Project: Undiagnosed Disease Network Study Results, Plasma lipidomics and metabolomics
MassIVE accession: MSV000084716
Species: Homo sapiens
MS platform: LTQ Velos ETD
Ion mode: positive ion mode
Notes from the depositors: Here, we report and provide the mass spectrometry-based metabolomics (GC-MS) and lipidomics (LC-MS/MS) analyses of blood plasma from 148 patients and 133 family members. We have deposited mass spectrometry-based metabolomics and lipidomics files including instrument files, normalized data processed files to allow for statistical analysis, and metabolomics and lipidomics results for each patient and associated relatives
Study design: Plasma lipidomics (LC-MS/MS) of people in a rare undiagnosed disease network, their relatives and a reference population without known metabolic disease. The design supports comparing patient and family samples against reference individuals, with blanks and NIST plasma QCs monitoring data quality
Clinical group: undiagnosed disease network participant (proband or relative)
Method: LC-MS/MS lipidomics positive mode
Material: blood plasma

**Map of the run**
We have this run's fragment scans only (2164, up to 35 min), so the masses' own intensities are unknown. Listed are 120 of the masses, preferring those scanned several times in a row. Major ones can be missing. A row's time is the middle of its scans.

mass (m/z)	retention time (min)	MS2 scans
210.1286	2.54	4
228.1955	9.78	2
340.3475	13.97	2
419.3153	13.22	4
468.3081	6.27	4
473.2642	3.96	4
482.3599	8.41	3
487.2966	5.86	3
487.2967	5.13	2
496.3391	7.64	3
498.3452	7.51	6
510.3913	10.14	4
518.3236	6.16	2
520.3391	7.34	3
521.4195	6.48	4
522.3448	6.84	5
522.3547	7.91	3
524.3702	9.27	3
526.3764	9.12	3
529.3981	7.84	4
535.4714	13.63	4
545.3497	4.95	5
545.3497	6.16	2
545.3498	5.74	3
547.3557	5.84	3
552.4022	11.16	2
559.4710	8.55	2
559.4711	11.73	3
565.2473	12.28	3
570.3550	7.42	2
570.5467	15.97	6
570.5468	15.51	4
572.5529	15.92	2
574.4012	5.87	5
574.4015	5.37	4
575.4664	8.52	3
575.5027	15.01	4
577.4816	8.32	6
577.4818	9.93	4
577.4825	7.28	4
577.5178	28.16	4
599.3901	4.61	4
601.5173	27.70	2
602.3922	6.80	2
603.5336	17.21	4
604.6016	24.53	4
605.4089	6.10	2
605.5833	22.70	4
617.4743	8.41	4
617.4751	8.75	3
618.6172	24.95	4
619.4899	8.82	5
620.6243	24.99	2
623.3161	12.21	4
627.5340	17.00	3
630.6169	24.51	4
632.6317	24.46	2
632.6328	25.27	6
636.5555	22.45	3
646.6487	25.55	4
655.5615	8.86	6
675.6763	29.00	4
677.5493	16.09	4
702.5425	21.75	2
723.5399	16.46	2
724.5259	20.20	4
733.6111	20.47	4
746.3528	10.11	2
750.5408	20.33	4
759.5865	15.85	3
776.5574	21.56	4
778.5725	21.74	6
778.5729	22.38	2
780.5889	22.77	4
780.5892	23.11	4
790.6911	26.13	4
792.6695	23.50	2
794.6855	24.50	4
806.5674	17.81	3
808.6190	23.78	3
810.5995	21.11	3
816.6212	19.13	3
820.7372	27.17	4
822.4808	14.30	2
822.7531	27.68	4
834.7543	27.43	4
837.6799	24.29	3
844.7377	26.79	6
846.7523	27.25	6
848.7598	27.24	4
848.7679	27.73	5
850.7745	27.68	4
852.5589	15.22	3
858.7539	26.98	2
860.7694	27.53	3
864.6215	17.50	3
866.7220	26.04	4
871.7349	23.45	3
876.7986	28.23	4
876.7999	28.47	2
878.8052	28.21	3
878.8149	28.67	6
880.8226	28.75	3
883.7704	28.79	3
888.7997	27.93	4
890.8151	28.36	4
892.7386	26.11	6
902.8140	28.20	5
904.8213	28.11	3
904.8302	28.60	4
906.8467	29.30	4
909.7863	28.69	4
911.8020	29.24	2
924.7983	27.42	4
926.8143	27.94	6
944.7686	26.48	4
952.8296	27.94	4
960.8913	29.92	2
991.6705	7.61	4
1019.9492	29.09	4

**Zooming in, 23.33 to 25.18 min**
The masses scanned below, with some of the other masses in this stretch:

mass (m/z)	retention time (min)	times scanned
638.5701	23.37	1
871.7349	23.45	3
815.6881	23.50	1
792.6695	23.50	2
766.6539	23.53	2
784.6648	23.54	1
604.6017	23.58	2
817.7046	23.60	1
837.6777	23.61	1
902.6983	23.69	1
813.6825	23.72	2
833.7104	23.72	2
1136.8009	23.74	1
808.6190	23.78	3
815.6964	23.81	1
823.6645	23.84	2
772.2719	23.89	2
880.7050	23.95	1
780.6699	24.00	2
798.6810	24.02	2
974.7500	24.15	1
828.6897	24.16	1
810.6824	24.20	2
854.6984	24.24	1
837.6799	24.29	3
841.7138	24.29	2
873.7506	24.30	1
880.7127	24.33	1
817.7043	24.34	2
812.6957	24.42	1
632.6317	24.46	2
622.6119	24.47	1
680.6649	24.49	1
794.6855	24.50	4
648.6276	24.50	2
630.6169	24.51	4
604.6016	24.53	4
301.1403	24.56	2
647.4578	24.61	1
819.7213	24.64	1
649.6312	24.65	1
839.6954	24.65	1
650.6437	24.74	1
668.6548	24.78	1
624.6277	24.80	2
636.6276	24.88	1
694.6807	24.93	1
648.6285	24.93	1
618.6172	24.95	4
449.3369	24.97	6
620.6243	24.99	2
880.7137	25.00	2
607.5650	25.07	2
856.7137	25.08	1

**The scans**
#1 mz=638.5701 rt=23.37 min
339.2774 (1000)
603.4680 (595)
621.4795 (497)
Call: Ion formula probably C39H76NO5+. A better scan would help confirm this. Some main peaks are unassigned, so the spectrum may be mixed.

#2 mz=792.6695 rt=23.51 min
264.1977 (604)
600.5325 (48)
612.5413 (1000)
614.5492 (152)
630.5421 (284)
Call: Ion formula C48H90NO7+; adduct and structure open. A better scan would help confirm this.

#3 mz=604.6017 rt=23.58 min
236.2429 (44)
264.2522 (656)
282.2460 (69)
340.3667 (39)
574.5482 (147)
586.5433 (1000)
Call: Ion formula probably C40H78NO2+. Some main peaks are unassigned, so the spectrum may be mixed.

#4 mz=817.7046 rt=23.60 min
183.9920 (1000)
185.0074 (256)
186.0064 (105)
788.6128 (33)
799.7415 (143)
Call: Tentatively the lipid SM 42:1;O2 (C47H95N2O6P, [M+H]+). What was isolated is the M+2 isotope of that ion. Confidence 0.52.

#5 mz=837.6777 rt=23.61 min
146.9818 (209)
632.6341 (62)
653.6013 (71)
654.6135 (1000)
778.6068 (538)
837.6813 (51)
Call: Ion formula C47H95N2NaO6P+; adduct and structure open.

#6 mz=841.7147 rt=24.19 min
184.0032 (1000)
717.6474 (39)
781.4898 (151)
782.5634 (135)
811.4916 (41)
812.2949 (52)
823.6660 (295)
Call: Ion formula probably C49H98N2O6P+. A better scan would help confirm this.

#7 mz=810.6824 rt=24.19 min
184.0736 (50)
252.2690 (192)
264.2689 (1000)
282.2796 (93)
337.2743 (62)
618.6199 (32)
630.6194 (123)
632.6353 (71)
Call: Fragments are those of a hexosylceramide. Mass fits HexCer 18:1;O2/24:1, C48H91NO8, as [M+H]+. Double-bond positions are not determined.
Annotated peaks: 252.2690 = C17H34N+ | 264.2689 = C18H34N+ | 282.2796 = C18H36NO+ | 337.2743 = C21H37O3+ | 630.6194 = C42H80NO2+ | 632.6353 = C42H82NO2+

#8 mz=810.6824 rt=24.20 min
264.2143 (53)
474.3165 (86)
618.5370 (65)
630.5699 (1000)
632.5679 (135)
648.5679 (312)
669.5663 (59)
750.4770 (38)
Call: Ion formula C48H92NO8+; adduct and structure open. A better scan would help confirm this.

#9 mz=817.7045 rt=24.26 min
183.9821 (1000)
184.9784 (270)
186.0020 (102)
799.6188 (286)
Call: Ion formula probably C47H96N2O6P+. What was isolated is the M+2 isotope of that ion.

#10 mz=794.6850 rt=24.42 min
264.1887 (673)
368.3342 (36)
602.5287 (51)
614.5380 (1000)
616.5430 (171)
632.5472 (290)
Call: Ion formula C48H92NO7+; adduct and structure open. A better scan would help confirm this.

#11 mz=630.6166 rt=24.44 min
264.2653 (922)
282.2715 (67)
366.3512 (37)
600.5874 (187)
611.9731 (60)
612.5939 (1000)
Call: Ion formula probably C42H80NO2+. Some main peaks are unassigned, so the spectrum may be mixed.

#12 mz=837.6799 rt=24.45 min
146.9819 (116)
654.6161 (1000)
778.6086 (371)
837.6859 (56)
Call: Likely the lipid SM 42:1;O2 (C47H95N2O6P, [M+Na]+). Confidence 0.83.
Annotated peaks: 146.9819 = C2H5NaO4P+ | 654.6161 = C42H81NNaO2+ | 778.6086 = C44H86NNaO6P+ (loss of C3H9N) | 837.6859 = C47H95N2NaO6P+ (precursor)

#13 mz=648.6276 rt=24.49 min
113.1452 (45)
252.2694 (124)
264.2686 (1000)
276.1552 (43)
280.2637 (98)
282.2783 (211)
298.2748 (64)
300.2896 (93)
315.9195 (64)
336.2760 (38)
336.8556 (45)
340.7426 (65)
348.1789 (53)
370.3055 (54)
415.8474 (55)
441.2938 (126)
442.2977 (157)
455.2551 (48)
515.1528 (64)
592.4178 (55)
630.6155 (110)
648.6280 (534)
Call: Cer 18:1;O2/24:1, C42H81NO3, [M+H]+; ceramide by its class-specific fragments. Double-bond positions are not determined.
Annotated peaks: 252.2694 = C17H34N+ | 264.2686 = C18H34N+ | 280.2637 = C18H34NO+ | 282.2783 = C18H36NO+ | 298.2748 = C18H36NO2+ | 300.2896 = C18H38NO2+ | 648.6280 = C42H82NO3+ (precursor)

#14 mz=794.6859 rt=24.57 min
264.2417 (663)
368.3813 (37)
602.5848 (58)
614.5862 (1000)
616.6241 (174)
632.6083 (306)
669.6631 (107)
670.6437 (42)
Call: Likely the lipid HexCer 42:1;O2 (C48H93NO8, [M+H-H2O]+). A better scan would help confirm this. Confidence 0.86.
Annotated peaks: 614.5862 = C41H76NO2+

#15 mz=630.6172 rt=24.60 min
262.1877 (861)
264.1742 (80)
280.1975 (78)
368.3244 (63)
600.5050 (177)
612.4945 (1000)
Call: Elutes with scan 13, and together they fit one molecule, C42H81NO3, as [M+H]+ there and [M+H-H2O]+ here. That would make the ion C42H80NO2+.

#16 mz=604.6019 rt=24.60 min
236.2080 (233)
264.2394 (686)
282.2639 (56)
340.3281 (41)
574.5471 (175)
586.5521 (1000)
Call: Ion formula C40H78NO2+; adduct and structure open. A better scan would help confirm this. Some main peaks are unassigned, so the spectrum may be mixed.

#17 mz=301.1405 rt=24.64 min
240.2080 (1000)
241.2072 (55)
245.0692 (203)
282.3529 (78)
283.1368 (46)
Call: Ion formula probably C16H22NaO4+. A better scan would help confirm this. Some main peaks are unassigned, so the spectrum may be mixed.

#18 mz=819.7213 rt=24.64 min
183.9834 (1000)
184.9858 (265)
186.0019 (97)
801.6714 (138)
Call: Ion formula probably C47H98N2O6P+. What was isolated is the M+2 isotope of that ion.

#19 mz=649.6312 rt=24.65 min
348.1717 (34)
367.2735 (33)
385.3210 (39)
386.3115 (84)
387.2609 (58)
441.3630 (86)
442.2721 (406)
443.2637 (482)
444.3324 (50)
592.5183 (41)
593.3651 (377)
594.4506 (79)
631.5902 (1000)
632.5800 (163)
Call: Ion formula probably C42H82NO3+. What was isolated is the M+1 isotope of that ion.

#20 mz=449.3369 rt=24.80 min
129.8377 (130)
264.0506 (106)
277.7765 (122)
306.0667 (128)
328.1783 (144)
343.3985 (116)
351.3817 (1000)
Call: Ion formula probably C26H45N2O4+. A better scan would help confirm this.

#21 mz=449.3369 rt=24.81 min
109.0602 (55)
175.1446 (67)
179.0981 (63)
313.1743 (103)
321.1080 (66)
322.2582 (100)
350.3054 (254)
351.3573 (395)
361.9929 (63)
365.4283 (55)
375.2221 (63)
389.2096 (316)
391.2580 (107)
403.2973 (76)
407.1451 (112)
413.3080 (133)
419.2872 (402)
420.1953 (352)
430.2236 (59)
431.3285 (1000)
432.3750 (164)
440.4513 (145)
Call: Ion formula probably C26H45N2O4+.

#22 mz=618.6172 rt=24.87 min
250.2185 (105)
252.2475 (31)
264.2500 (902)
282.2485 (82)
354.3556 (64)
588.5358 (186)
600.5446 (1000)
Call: Ion formula C41H80NO2+; adduct and structure open. A better scan would help confirm this. Some main peaks are unassigned, so the spectrum may be mixed.

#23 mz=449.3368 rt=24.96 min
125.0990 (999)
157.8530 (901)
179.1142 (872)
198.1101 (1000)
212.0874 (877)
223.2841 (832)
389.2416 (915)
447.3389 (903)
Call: Ion formula probably C26H45N2O4+. A better scan would help confirm this.

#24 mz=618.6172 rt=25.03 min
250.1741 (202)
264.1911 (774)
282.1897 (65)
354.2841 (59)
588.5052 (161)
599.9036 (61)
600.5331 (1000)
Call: Ion formula C41H80NO2+; adduct and structure open. A better scan would help confirm this. Some main peaks are unassigned, so the spectrum may be mixed.

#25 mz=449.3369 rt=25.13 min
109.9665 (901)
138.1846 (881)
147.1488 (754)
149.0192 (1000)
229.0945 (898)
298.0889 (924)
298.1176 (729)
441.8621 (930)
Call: Ion formula probably C26H45N2O4+. A better scan would help confirm this.

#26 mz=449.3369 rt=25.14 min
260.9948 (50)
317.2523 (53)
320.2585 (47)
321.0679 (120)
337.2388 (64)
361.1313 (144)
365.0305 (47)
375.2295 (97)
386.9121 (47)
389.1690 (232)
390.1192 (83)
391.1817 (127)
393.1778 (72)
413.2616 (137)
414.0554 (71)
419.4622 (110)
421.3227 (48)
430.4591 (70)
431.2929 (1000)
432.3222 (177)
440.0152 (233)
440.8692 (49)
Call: Ion formula probably C26H45N2O4+. A better scan would help confirm this. Some main peaks are unassigned, so the spectrum may be mixed.

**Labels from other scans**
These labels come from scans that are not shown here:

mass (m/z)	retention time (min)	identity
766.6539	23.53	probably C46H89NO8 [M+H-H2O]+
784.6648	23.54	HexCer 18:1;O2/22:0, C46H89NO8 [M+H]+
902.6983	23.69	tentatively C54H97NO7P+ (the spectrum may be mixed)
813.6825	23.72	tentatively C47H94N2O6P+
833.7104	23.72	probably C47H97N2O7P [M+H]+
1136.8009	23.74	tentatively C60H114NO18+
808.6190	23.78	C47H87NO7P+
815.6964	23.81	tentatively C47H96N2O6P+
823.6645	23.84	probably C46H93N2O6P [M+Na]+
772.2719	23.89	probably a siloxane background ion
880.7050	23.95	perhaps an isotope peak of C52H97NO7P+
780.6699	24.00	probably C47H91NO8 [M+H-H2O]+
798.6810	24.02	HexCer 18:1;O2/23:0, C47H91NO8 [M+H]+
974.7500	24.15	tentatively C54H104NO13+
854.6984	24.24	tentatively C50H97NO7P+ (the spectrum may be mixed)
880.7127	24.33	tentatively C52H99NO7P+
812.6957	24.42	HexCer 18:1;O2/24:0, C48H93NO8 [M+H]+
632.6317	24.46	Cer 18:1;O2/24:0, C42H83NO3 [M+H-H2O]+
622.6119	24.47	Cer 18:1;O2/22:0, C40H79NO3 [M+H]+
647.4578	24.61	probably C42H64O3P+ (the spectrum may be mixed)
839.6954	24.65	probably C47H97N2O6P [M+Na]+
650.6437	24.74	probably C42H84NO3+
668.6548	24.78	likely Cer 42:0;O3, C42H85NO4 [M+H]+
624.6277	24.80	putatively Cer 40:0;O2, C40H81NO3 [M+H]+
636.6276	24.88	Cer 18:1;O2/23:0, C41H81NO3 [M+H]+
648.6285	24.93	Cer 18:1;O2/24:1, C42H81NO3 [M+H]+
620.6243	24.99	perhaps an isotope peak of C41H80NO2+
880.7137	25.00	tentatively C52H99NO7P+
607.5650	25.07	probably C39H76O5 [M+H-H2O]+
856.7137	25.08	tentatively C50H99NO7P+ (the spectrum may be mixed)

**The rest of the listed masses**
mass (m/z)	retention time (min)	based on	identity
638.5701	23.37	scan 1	tentatively C39H76NO5+ (the spectrum may be mixed)
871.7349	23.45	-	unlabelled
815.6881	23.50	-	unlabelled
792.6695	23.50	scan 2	probably C48H90NO7+
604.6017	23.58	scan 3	tentatively C40H78NO2+ (the spectrum may be mixed)
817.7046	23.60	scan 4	perhaps an isotope peak of C47H96N2O6P+
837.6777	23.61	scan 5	probably C47H95N2NaO6P+
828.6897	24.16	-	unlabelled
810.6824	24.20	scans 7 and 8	HexCer 18:1;O2/24:1, C48H91NO8 [M+H]+
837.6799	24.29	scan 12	likely SM 42:1;O2, C47H95N2O6P [M+Na]+
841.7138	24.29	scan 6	tentatively C49H98N2O6P+
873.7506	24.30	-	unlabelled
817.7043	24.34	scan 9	perhaps an isotope peak of C47H96N2O6P+
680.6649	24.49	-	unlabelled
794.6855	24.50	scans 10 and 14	likely HexCer 42:1;O2, C48H93NO8 [M+H-H2O]+
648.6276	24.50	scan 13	Cer 18:1;O2/24:1, C42H81NO3 [M+H]+
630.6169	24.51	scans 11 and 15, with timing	probably [M+H-H2O]+ of the molecule that gives 648.6276 (Cer 18:1;O2/24:1)
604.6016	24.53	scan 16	probably C40H78NO2+ (the spectrum may be mixed)
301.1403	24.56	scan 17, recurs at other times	tentatively C16H22NaO4+ (the spectrum may be mixed) (perhaps background, or a peak's tail)
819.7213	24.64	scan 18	perhaps an isotope peak of C47H98N2O6P+
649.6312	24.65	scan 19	perhaps an isotope peak of C42H82NO3+
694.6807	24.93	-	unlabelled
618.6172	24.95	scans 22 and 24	probably C41H80NO2+ (the spectrum may be mixed)
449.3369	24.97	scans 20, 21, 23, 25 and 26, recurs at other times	tentatively C26H45N2O4+ (perhaps background, or a peak's tail)

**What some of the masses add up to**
- At 24.50 min, 2 masses probably come from one molecule, Cer 18:1;O2/24:1 (C42H81NO3): 648.6276 [M+H]+ and 630.6169 [M+H-H2O]+.